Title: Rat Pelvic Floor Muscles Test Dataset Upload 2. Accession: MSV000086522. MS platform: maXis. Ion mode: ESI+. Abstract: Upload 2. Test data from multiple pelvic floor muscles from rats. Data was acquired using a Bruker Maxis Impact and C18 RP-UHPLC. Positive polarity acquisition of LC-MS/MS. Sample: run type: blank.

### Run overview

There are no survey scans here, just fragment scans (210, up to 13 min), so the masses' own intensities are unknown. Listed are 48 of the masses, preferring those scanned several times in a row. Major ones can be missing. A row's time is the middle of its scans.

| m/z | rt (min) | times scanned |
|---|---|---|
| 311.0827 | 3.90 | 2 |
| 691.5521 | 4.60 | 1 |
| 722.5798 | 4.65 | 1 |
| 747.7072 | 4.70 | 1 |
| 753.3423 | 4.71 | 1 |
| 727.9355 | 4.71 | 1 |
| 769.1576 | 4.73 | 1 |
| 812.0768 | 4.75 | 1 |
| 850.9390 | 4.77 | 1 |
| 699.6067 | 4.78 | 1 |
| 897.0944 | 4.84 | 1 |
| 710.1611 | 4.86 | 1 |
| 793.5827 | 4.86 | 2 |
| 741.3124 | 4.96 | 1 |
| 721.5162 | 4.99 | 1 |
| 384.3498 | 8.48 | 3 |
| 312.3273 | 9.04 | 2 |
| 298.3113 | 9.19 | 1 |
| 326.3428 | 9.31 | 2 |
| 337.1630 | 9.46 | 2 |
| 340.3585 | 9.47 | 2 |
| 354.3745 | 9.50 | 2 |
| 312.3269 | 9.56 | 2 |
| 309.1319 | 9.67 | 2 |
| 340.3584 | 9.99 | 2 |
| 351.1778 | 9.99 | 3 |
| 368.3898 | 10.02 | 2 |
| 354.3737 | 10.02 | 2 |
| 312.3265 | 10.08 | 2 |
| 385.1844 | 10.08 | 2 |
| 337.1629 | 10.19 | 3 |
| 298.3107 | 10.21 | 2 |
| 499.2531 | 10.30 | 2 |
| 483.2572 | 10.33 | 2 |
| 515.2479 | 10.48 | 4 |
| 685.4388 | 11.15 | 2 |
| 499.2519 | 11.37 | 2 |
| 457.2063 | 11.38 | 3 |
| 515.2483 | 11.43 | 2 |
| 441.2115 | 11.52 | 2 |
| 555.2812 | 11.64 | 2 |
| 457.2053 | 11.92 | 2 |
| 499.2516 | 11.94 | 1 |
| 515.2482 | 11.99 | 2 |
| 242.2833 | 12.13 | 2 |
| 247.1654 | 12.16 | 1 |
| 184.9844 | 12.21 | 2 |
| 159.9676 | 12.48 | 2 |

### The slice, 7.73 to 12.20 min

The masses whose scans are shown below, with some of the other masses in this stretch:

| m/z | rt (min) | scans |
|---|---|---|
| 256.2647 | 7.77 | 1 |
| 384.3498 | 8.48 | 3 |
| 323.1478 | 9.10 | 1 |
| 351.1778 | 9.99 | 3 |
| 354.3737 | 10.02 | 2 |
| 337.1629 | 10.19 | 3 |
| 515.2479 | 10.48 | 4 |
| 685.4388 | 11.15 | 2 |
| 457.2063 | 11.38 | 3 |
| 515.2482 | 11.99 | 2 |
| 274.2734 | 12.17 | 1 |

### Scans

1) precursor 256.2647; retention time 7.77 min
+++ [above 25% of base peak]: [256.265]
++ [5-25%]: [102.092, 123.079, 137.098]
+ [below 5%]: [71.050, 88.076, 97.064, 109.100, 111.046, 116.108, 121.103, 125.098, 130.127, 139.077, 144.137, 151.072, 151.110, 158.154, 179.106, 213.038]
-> Likely formula C16H33NO ([M+H]+, ion C16H34NO+).

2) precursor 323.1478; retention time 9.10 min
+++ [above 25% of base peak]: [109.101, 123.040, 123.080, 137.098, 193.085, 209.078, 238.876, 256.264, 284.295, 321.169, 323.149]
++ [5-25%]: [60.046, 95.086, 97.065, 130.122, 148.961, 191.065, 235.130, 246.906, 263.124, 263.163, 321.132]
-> Ion formula probably C16H20N4NaO2+. Estimated probability 0.46.
Fragment ions:
- m/z 60.046 C2H6NO+
- m/z 95.086 C7H11+
- m/z 97.065 C6H9O+
- m/z 109.101 C8H13+
- m/z 130.122 C7H16NO+
- m/z 209.078 C10H10N4Na+
- m/z 263.124 C14H16N4Na+
- m/z 323.149 C16H20N4NaO2+ (precursor)

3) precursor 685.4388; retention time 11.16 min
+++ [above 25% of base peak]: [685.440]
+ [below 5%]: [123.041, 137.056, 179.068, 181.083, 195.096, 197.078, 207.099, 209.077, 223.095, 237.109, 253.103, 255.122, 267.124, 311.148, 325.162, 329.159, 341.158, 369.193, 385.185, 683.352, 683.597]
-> Ion formula probably C42H63NaO4P+. Another ion of the same compound would help confirm this.

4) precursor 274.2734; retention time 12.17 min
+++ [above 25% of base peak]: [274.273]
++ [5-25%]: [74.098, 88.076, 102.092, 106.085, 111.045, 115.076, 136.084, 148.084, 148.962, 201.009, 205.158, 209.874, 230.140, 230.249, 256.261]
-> Likely formula C16H35NO2 ([M+H]+, ion C16H36NO2+). Estimated probability 0.75.
Fragment ions:
- m/z 88.076 C4H10NO+
- m/z 102.092 C5H12NO+
- m/z 106.085 C4H12NO2+
- m/z 115.076 C6H11O2+
- m/z 230.249 C14H32NO+
- m/z 256.261 C16H34NO+
- m/z 274.273 C16H36NO2+ (precursor)

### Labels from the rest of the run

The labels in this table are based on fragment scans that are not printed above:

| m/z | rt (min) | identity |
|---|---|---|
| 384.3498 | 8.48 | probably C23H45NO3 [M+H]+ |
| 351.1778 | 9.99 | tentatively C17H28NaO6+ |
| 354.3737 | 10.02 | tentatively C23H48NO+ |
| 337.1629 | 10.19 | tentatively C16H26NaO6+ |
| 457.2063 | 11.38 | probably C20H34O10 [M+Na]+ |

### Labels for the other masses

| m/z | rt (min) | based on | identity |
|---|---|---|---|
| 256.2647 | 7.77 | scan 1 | probably C16H33NO [M+H]+ |
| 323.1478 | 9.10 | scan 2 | tentatively C16H20N4NaO2+ |
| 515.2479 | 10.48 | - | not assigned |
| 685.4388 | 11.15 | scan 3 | tentatively C42H63NaO4P+ |
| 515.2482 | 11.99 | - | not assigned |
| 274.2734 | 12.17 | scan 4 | probably C16H35NO2 [M+H]+ |